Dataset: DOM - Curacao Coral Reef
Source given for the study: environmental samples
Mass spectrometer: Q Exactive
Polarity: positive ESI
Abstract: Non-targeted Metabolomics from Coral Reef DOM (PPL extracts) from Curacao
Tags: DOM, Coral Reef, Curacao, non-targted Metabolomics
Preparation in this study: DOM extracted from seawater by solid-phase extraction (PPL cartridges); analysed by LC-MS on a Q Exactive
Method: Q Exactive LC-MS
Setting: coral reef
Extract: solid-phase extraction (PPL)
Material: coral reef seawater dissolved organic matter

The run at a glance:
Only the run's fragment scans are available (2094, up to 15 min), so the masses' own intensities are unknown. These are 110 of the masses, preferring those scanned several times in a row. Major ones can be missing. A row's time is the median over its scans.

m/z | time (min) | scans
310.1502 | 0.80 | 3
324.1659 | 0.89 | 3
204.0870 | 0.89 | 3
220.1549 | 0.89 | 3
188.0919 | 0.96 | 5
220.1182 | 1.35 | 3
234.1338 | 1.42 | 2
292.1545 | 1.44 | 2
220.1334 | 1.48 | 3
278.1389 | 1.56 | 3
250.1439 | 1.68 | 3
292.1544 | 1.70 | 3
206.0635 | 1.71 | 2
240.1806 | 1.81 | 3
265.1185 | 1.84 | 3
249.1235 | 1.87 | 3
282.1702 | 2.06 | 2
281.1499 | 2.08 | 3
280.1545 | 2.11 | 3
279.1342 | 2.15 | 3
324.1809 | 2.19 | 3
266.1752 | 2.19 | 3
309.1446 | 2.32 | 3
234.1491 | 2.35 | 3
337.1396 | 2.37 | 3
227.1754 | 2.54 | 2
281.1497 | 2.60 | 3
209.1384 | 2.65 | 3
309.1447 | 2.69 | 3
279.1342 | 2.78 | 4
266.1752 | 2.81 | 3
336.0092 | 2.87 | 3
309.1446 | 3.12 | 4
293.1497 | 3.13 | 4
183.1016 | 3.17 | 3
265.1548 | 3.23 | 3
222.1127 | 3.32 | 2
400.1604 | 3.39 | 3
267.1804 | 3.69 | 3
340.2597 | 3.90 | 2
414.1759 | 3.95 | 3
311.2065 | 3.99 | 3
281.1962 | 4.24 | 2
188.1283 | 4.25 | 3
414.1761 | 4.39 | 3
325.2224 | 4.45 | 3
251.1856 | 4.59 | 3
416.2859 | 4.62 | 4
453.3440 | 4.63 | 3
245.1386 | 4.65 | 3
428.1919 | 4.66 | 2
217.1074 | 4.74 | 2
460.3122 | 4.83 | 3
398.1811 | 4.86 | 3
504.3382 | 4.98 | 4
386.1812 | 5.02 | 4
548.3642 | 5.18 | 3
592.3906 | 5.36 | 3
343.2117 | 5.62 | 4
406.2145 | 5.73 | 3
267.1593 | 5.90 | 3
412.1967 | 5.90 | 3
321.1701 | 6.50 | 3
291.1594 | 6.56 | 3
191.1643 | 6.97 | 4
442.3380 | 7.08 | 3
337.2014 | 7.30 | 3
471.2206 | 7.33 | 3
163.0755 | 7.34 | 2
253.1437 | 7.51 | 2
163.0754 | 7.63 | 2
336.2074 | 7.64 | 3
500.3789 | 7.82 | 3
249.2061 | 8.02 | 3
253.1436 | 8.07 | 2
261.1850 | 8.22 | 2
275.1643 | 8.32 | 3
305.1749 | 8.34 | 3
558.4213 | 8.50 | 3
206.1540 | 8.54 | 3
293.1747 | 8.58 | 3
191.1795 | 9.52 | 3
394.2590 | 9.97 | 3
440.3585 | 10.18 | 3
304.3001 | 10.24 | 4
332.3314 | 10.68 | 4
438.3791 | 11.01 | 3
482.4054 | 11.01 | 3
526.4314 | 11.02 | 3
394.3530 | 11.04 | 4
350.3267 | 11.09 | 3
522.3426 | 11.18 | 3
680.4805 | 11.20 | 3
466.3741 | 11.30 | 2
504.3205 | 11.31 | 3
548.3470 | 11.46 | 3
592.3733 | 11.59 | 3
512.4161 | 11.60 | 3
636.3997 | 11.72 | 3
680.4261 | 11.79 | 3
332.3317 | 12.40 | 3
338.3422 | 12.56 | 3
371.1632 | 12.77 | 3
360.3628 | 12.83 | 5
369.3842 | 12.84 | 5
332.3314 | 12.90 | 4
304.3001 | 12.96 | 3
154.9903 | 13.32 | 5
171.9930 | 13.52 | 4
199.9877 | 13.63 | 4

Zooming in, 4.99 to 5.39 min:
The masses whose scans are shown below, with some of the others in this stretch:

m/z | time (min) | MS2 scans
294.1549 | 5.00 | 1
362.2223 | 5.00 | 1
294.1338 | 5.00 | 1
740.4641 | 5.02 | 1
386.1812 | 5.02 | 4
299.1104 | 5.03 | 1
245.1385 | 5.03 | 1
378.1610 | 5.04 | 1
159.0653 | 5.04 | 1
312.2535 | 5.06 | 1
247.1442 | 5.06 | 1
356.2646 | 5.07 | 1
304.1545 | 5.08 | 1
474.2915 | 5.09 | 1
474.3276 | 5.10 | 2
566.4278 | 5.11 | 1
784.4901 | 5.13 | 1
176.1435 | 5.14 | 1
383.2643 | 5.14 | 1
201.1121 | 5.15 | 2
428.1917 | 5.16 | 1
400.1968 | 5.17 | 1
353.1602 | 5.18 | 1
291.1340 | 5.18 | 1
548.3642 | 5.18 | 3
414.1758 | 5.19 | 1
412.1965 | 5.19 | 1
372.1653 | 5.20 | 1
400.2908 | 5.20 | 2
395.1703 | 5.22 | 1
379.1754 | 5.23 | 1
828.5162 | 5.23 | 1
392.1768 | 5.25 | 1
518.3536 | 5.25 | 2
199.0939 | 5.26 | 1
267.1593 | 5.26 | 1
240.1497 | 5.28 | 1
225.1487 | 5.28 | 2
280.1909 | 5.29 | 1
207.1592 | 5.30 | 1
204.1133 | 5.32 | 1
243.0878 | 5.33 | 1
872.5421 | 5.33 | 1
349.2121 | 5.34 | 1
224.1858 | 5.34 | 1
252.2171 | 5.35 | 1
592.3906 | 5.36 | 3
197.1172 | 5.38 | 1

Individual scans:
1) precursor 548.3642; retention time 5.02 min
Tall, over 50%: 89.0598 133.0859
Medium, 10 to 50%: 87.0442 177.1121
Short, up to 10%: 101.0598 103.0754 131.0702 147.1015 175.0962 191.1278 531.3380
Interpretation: Likely formula C24H50O12 ([M+NH4]+, ion C24H54NO12+). Estimated probability 0.94. Likely class: Organooxygen compounds.
Peaks:
191.1278 C9H19O4+
177.1121 C8H17O4+
147.1015 C7H15O3+
133.0859 C6H13O3+
131.0702 C6H11O3+
103.0754 C5H11O2+
89.0598 C4H9O2+
87.0442 C4H7O2+
Candidates for C24H50O12 [M+NH4]+, with the chance of each:
CCOCCOCCOCCOCCOCCOCCOCCOCCOCCOCCOCCO (in silico) 0.13
something else 0.87

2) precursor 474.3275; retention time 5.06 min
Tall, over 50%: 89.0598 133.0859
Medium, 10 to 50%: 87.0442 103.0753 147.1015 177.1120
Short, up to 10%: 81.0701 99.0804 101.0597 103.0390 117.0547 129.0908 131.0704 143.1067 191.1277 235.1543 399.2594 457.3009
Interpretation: Likely formula C21H44O10 ([M+NH4]+, ion C21H48NO10+). Estimated probability 0.95. Likely class: Organooxygen compounds.
Peaks:
457.3009 C21H45O10+ loss of NH3
191.1277 C9H19O4+
177.1120 C8H17O4+
147.1015 C7H15O3+
133.0859 C6H13O3+
131.0704 C6H11O3+
103.0753 C5H11O2+
103.0390 C4H7O3+
101.0597 C5H9O2+
99.0804 C6H11O+
89.0598 C4H9O2+
87.0442 C4H7O2+
Candidates for C21H44O10 [M+NH4]+, with the chance of each:
CCOCCOCCOCCOCCOCCOCCOCCOCCOCCOC 0.12
something else 0.88

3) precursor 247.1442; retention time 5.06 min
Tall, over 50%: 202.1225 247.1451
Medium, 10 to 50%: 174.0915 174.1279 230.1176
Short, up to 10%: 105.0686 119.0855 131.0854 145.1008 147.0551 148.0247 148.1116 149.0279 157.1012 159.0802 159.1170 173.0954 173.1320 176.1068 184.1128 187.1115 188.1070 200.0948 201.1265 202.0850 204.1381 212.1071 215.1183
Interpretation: Ion formula C14H19N2O2+; adduct and structure open. Estimated probability 1.00.
Peaks:
247.1451 precursor
230.1176 C14H16NO2+ loss of NH3
215.1183 C13H15N2O+ loss of CH4O
212.1071 C14H14NO+ loss of H2O + NH3
202.1225 C13H16NO+ loss of CH3NO
188.1070 C12H14NO+ loss of C2H5NO
187.1115 C13H15O+ loss of CH4N2O
176.1068 C11H14NO+ loss of C3H5NO
174.1279 C12H16N+ loss of C2H3NO2
174.0915 C11H12NO+ loss of C3H7NO
159.1170 C12H15+ loss of C2H4N2O2
159.0802 C11H11O+ loss of C3H8N2O
147.0551 C8H7N2O+ loss of C6H12O
145.1008 C11H13+ loss of C3H6N2O2
131.0854 C10H11+ loss of C4H8N2O2

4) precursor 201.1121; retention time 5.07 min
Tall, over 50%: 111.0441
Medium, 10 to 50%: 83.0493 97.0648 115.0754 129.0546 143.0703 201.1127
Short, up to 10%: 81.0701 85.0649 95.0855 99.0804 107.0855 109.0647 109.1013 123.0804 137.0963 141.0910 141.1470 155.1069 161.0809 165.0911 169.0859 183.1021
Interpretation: Ion formula C10H17O4+; adduct and structure open. Estimated probability 1.00.
Peaks:
201.1127 precursor
169.0859 C9H13O3+ loss of CH4O
161.0809 C7H13O4+ loss of C3H4
143.0703 C7H11O3+ loss of C3H6O
141.0910 C8H13O2+ loss of C2H4O2
137.0963 C9H13O+ loss of CH2O2 + H2O
129.0546 C6H9O3+ loss of C4H8O
123.0804 C8H11O+ loss of C2H6O3
115.0754 C6H11O2+ loss of C4H6O2
111.0441 C6H7O2+ loss of C4H10O2
97.0648 C6H9O+ loss of C4H8O3
95.0855 C7H11+ loss of C3H6O4
83.0493 C5H7O+ loss of C5H10O3

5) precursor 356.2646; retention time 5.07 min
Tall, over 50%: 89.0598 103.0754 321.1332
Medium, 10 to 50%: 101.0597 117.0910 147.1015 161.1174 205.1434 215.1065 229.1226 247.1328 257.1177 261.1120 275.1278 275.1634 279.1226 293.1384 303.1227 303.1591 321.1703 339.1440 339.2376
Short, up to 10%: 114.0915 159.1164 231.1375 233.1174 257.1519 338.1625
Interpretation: Likely formula C16H34O7 ([M+NH4]+, ion C16H38NO7+). Estimated probability 0.96. Likely class: Organooxygen compounds.
Peaks:
339.2376 C16H35O7+ loss of NH3
161.1174 C8H17O3+
159.1164 C12H15+
147.1015 C7H15O3+
117.0910 C6H13O2+
103.0754 C5H11O2+
101.0597 C5H9O2+
89.0598 C4H9O2+

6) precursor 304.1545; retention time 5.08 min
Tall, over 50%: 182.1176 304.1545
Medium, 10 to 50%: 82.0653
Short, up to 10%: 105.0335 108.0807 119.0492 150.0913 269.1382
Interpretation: Neutral formula C17H21NO4 ([M+H]+); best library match Cocaine, SMILES COC(=O)C1C(OC(=O)c2ccccc2)CC2CCC1N2C.
Peaks:
304.1545 precursor
182.1176 C10H16NO2+ loss of C7H6O2
150.0913 C9H12NO+ loss of C8H10O3
119.0492 C8H7O+ loss of C9H15NO3
108.0807 C7H10N+ loss of C10H12O4
105.0335 C7H5O+ benzoyl
82.0653 C5H8N+

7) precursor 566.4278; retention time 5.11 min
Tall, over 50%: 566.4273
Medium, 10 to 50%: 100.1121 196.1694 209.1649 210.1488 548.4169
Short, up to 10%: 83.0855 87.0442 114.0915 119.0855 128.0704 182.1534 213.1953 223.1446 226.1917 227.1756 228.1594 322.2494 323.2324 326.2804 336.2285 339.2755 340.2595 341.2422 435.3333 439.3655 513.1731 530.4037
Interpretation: Likely formula C30H55N5O5 ([M+H]+, ion C30H56N5O5+). Estimated probability 0.77.
Peaks:
566.4273 precursor
548.4169 C30H54N5O4+ loss of H2O
435.3333 C24H43N4O3+ loss of C6H13NO2
341.2422 C16H31N5O3+•
340.2595 C18H34N3O3+
339.2755 C18H35N4O2+
336.2285 C18H30N3O3+
326.2804 C18H36N3O2+
323.2324 C18H31N2O3+
322.2494 C18H32N3O2+
228.1594 C12H22NO3+
227.1756 C12H23N2O2+
226.1917 C12H24N3O+
223.1446 C12H19N2O2+
213.1953 C12H25N2O+
210.1488 C12H20NO2+
209.1649 C12H21N2O+
196.1694 C12H22NO+
182.1534 C11H20NO+
128.0704 C6H10NO2+
119.0855 C9H11+
114.0915 C6H12NO+
100.1121 C6H14N+
87.0442 C4H7O2+
83.0855 C6H11+

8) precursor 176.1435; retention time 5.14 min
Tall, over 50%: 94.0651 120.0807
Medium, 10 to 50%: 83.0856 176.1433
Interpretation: Ion formula C12H18N+; adduct and structure open. Estimated probability 1.00.
Peaks:
176.1433 precursor
120.0807 C8H10N+ loss of C4H8
94.0651 C6H8N+ loss of C6H10
83.0856 C6H11+ loss of C6H7N

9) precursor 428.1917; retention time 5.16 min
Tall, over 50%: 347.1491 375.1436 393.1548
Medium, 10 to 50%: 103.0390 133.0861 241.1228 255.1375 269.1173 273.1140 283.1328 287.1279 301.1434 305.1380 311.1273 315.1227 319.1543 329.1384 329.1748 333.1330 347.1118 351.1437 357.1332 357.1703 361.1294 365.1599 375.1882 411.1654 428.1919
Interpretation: Ion formula C20H30NO9+; adduct and structure open. Estimated probability 1.00.
Peaks:
428.1919 precursor
411.1654 C20H27O9+ loss of NH3
393.1548 C20H25O8+ loss of H2O + NH3
375.1882 C17H29NO8+•
375.1436 C20H23O7+ loss of 2 H2O + NH3
365.1599 C19H25O7+ loss of CH5NO2
357.1332 C20H21O6+
351.1437 C18H23O7+ loss of C2H7NO2
347.1491 C19H23O6+
347.1118 C18H19O7+
333.1330 C18H21O6+
329.1384 C19H21O5+
319.1543 C18H23O5+ loss of C2H7NO4
315.1227 C18H19O5+
311.1273 C19H19O4+
305.1380 C17H21O5+ loss of C3H9NO4
301.1434 C18H21O4+
287.1279 C17H19O4+
283.1328 C18H19O3+
269.1173 C17H17O3+
255.1375 C17H19O2+
133.0861 C6H13O3+
103.0390 C4H7O3+

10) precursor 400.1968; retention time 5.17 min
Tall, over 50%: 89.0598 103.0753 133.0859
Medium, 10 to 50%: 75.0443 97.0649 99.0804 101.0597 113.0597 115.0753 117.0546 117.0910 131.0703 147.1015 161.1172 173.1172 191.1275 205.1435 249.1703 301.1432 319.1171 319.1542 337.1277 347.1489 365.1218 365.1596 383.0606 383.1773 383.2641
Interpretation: Likely formula C19H26O8 ([M+NH4]+, ion C19H30NO8+). Estimated probability 0.98.
Peaks:
365.1596 C19H25O7+ loss of H2O + NH3
347.1489 C19H23O6+ loss of 2 H2O + NH3
337.1277 C17H21O7+
319.1542 C18H23O5+
319.1171 C17H19O6+
301.1432 C18H21O4+
249.1703 C12H25O5+ loss of C7H5NO3
205.1435 C10H21O4+ loss of C9H9NO4
191.1275 C9H19O4+
173.1172 C9H17O3+
161.1172 C8H17O3+
147.1015 C7H15O3+
133.0859 C6H13O3+
131.0703 C6H11O3+
117.0910 C6H13O2+
117.0546 C5H9O3+
115.0753 C6H11O2+
113.0597 C6H9O2+
103.0753 C5H11O2+
101.0597 C5H9O2+
99.0804 C6H11O+
97.0649 C6H9O+
89.0598 C4H9O2+
75.0443 C3H7O2+

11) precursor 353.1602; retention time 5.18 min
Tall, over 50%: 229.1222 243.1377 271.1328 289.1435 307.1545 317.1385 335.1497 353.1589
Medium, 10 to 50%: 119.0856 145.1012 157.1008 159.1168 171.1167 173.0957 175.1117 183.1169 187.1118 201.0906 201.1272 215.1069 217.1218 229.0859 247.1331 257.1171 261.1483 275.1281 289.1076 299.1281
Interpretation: Likely formula C18H24O7 ([M+H]+, ion C18H25O7+). Estimated probability 0.95.
Peaks:
353.1589 precursor
335.1497 C18H23O6+ loss of H2O
317.1385 C18H21O5+ loss of 2 H2O
307.1545 C17H23O5+ loss of CH2O2
299.1281 C18H19O4+ loss of 3 H2O
289.1435 C17H21O4+ loss of CH2O2 + H2O
289.1076 C16H17O5+
275.1281 C16H19O4+ loss of C2H6O3
271.1328 C17H19O3+
261.1483 C16H21O3+ loss of C2H4O4
257.1171 C16H17O3+
247.1331 C15H19O3+ loss of C3H6O4
243.1377 C16H19O2+ loss of C2H6O5
229.1222 C15H17O2+ loss of C3H8O5
217.1218 C14H17O2+ loss of C4H8O5
215.1069 C14H15O2+ loss of C4H10O5
201.1272 C14H17O+ loss of C4H8O6
201.0906 C13H13O2+ loss of C5H12O5
187.1118 C13H15O+ loss of C5H10O6
183.1169 C14H15+ loss of C4H10O7
175.1117 C12H15O+ loss of C6H10O6
173.0957 C12H13O+ loss of C6H12O6
171.1167 C13H15+ loss of C5H10O7
159.1168 C12H15+ loss of C6H10O7
157.1008 C12H13+ loss of C6H12O7
145.1012 C11H13+
119.0856 C9H11+

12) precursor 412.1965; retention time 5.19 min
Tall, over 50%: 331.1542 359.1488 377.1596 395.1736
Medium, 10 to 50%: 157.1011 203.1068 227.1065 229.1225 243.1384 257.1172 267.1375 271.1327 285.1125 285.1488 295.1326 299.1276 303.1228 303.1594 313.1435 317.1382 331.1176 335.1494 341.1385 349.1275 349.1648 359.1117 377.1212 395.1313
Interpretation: Likely formula C20H26O8 ([M+NH4]+, ion C20H30NO8+). Estimated probability 0.95.
Peaks:
377.1596 C20H25O7+ loss of H2O + NH3
359.1488 C20H23O6+ loss of 2 H2O + NH3
349.1648 C19H25O6+ loss of CH5NO2
349.1275 C18H21O7+
341.1385 C20H21O5+
335.1494 C18H23O6+ loss of C2H7NO2
331.1542 C19H23O5+
331.1176 C18H19O6+
317.1382 C18H21O5+
313.1435 C19H21O4+
303.1594 C18H23O4+ loss of C2H7NO4
303.1228 C17H19O5+
299.1276 C18H19O4+
295.1326 C19H19O3+
285.1488 C18H21O3+
285.1125 C17H17O4+
271.1327 C17H19O3+
267.1375 C18H19O2+
243.1384 C16H19O2+ loss of C4H11NO6
229.1225 C15H17O2+ loss of C5H13NO6
203.1068 C13H15O2+
157.1011 C12H13+

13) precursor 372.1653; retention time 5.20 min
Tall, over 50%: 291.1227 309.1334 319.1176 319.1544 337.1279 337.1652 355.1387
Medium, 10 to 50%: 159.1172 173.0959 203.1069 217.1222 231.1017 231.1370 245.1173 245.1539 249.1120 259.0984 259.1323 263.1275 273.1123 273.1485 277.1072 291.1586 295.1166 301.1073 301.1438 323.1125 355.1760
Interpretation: Likely formula C17H22O8 ([M+NH4]+, ion C17H26NO8+). Estimated probability 0.96.
Peaks:
355.1387 C17H23O8+ loss of NH3
337.1279 C17H21O7+ loss of H2O + NH3
323.1125 C16H19O7+
319.1176 C17H19O6+ loss of 2 H2O + NH3
309.1334 C16H21O6+ loss of CH5NO2
301.1073 C17H17O5+
295.1166 C15H19O6+ loss of C2H7NO2
291.1227 C16H19O5+
277.1072 C15H17O5+
273.1123 C16H17O4+
263.1275 C15H19O4+ loss of C2H7NO4
259.1323 C16H19O3+
249.1120 C14H17O4+ loss of C3H9NO4
245.1539 C16H21O2+ loss of CH5NO6
245.1173 C15H17O3+
231.1017 C14H15O3+
217.1222 C14H17O2+ loss of C3H9NO6
203.1069 C13H15O2+ loss of C4H11NO6
173.0959 C12H13O+ loss of C5H13NO7
159.1172 C12H15+

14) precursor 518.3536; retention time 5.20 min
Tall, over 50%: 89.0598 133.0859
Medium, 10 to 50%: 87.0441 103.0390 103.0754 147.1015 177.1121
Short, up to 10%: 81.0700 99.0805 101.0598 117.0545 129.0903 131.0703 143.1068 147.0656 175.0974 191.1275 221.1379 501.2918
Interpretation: Likely formula C23H48O11 ([M+NH4]+, ion C23H52NO11+). Estimated probability 0.95. Likely class: Organooxygen compounds.
Peaks:
191.1275 C9H19O4+
177.1121 C8H17O4+
147.1015 C7H15O3+
133.0859 C6H13O3+
131.0703 C6H11O3+
103.0754 C5H11O2+
103.0390 C4H7O3+
101.0598 C5H9O2+
99.0805 C6H11O+
89.0598 C4H9O2+
87.0441 C4H7O2+

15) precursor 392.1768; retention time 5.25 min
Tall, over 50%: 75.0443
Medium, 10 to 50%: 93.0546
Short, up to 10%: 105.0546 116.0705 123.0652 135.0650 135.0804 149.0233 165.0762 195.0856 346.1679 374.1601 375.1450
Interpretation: Ion formula probably C13H30NO12+. Estimated probability 0.55.
Peaks:
165.0762 C6H13O5+
149.0233 C8H5O3+
123.0652 C4H11O4+
105.0546 C4H9O3+
93.0546 C3H9O3+
75.0443 C3H7O2+

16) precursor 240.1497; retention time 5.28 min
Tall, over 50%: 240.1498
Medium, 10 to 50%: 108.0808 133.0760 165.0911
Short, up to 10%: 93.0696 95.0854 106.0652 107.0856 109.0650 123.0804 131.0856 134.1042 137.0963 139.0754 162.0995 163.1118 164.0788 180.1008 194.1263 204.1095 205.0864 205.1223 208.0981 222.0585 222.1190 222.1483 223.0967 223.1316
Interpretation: Ion formula C15H18N3+; adduct and structure open.

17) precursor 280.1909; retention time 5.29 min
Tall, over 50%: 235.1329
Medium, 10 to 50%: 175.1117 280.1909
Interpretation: Ion formula C16H26NO3+; adduct and structure open. Estimated probability 1.00.
Peaks:
280.1909 precursor
235.1329 C14H19O3+ loss of C2H7N
175.1117 C12H15O+ loss of C4H11NO2

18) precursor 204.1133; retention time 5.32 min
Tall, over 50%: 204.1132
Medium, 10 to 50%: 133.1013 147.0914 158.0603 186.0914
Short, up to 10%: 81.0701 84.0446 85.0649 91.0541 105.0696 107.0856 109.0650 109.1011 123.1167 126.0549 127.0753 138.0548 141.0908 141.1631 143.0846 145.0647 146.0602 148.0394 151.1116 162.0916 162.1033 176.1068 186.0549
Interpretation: Ion formula probably C11H14N3O+. Estimated probability 0.89.
Peaks:
204.1132 precursor
162.1033 C9H12N3+ loss of C2H2O
162.0916 C10H12NO+ loss of CH2N2
158.0603 C10H8NO+ loss of CH6N2
147.0914 C9H11N2+ loss of C2H3NO
146.0602 C9H8NO+ loss of C2H6N2
145.0647 C10H9O+ loss of CH5N3
133.1013 C10H13+ loss of CHN3O
109.1011 C8H13+ loss of C3HN3O
109.0650 C7H9O+ loss of C4H5N3
107.0856 C8H11+ loss of C3H3N3O
105.0696 C8H9+ loss of C3H5N3O
91.0541 C7H7+ loss of C4H7N3O
85.0649 C5H9O+ loss of C6H5N3
84.0446 C4H6NO+ loss of C7H8N2
81.0701 C6H9+ loss of C5H5N3O

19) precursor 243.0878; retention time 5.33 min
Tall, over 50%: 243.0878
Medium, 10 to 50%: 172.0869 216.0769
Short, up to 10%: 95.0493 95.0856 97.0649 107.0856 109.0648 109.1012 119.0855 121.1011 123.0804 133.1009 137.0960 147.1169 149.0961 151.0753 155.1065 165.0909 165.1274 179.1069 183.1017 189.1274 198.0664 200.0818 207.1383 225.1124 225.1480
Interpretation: Tentatively lumichrome, Cc1cc2nc3[nH]c(=O)[nH]c(=O)c3nc2cc1C (C12H10N4O2, [M+H]+).

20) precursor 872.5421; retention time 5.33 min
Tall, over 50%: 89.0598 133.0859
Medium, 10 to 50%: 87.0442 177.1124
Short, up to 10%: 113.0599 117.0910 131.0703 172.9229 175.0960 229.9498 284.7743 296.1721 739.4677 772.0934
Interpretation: [M+NH4]+ of C38H78O20, probably OCCOCCOCCOCCOCCOCCOCCOCCOCCOCCOCCOCCOCCOCCOCCOCCOCCOCCOCCO. Estimated probability 0.73. Likely class: Organooxygen compounds.
Peaks:
177.1124 C8H17O4+
175.0960 C8H15O4+
133.0859 C6H13O3+
131.0703 C6H11O3+
89.0598 C4H9O2+
87.0442 C4H7O2+
Candidates for C38H78O20 [M+NH4]+, with the chance of each:
OCCOCCOCCOCCOCCOCCOCCOCCOCCOCCOCCOCCOCCOCCOCCOCCOCCOCCOCCO 0.73
something else 0.27

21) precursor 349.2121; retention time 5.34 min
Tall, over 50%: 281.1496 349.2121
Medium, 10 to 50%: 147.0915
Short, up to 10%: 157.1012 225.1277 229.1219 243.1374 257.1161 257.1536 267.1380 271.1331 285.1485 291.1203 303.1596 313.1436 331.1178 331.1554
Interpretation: Ion formula probably C19H29N2O4+. Estimated probability 0.58.
Peaks:
349.2121 precursor
285.1485 C18H21O3+
281.1496 C14H21N2O4+ loss of C5H8
147.0915 C9H11N2+

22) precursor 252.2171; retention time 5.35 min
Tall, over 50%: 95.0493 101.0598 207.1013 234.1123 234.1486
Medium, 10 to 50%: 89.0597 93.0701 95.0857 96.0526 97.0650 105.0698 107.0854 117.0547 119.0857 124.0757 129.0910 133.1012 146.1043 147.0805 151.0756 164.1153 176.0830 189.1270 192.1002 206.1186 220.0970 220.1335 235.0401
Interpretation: Ion formula probably C12H30NO4+. This scan alone may not settle the call.

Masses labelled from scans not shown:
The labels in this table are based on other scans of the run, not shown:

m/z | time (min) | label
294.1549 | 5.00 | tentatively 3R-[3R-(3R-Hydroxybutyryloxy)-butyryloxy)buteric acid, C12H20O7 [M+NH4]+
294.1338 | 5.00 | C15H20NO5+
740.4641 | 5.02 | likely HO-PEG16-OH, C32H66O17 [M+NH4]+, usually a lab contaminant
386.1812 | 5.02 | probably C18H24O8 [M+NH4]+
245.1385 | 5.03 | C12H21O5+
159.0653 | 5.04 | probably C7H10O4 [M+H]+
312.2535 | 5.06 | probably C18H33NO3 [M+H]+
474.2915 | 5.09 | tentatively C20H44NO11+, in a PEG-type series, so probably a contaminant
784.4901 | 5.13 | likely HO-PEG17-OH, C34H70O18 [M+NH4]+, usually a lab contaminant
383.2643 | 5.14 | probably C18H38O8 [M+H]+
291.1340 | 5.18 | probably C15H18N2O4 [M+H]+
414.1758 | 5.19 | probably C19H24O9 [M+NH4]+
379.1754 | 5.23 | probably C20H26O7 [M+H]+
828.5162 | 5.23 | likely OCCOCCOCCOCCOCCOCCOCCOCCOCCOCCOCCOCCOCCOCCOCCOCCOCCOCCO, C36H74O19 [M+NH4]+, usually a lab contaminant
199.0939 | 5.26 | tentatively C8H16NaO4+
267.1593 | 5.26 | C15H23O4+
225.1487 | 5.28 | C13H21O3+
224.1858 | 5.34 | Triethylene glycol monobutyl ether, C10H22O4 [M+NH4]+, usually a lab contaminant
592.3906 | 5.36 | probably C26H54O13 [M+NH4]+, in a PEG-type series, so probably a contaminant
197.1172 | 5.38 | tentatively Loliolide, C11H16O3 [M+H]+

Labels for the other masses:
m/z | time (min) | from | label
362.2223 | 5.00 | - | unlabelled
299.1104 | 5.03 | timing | probably [M+Na]+ of the molecule that gives 294.1549 (C12H20O7)
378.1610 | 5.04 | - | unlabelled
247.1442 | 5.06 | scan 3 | C14H19N2O2+
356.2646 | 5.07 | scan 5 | probably C16H34O7 [M+NH4]+, in a PEG-type series, so probably a contaminant
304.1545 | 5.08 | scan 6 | putatively Cocaine, C17H21NO4 [M+H]+
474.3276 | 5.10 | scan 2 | probably C21H44O10 [M+NH4]+, in a PEG-type series, so probably a contaminant
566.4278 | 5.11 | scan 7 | probably C30H55N5O5 [M+H]+
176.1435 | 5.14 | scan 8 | C12H18N+
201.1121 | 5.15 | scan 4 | C10H17O4+
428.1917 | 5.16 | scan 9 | C20H30NO9+
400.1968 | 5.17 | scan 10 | probably C19H26O8 [M+NH4]+
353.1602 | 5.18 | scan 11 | probably C18H24O7 [M+H]+
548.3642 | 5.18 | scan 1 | probably C24H50O12 [M+NH4]+, in a PEG-type series, so probably a contaminant
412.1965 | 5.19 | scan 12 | probably C20H26O8 [M+NH4]+
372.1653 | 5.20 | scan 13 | probably C17H22O8 [M+NH4]+
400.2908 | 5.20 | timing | probably [M+NH4]+ of the molecule that gives 383.2643 (C18H38O8)
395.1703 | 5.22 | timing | probably [M+H]+ of the molecule that gives 412.1965 (C20H26O8)
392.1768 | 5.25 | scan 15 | tentatively C13H30NO12+
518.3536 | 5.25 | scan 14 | probably C23H48O11 [M+NH4]+, in a PEG-type series, so probably a contaminant
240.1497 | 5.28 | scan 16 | probably C15H18N3+
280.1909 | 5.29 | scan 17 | C16H26NO3+
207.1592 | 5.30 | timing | probably [M+H]+ of the molecule that gives 224.1858 (Triethylene glycol monobutyl ether), usually a lab contaminant
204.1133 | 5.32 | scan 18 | tentatively C11H14N3O+
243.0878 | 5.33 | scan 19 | tentatively lumichrome, C12H10N4O2 [M+H]+
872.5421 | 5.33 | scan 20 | likely OCCOCCOCCOCCOCCOCCOCCOCCOCCOCCOCCOCCOCCOCCOCCOCCOCCOCCOCCO, C38H78O20 [M+NH4]+, usually a lab contaminant
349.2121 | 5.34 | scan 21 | tentatively C19H29N2O4+
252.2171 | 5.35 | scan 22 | tentatively C12H30NO4+

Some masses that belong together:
- At 5.00 min, 2 masses probably come from one molecule, tentatively 3R-[3R-(3R-Hydroxybutyryloxy)-butyryloxy)buteric acid (C12H20O7): 294.1549 [M+NH4]+ and 299.1104 [M+Na]+.
- At 5.14 min, 2 masses probably come from one molecule, C18H38O8: 383.2643 [M+H]+ and 400.2908 [M+NH4]+.
- At 5.19 min, 2 masses probably come from one molecule, C20H26O8: 412.1965 [M+NH4]+ and 395.1703 [M+H]+.
- At 5.34 min, 2 masses probably come from one molecule, Triethylene glycol monobutyl ether (C10H22O4), usually a lab contaminant: 224.1858 [M+NH4]+ and 207.1592 [M+H]+.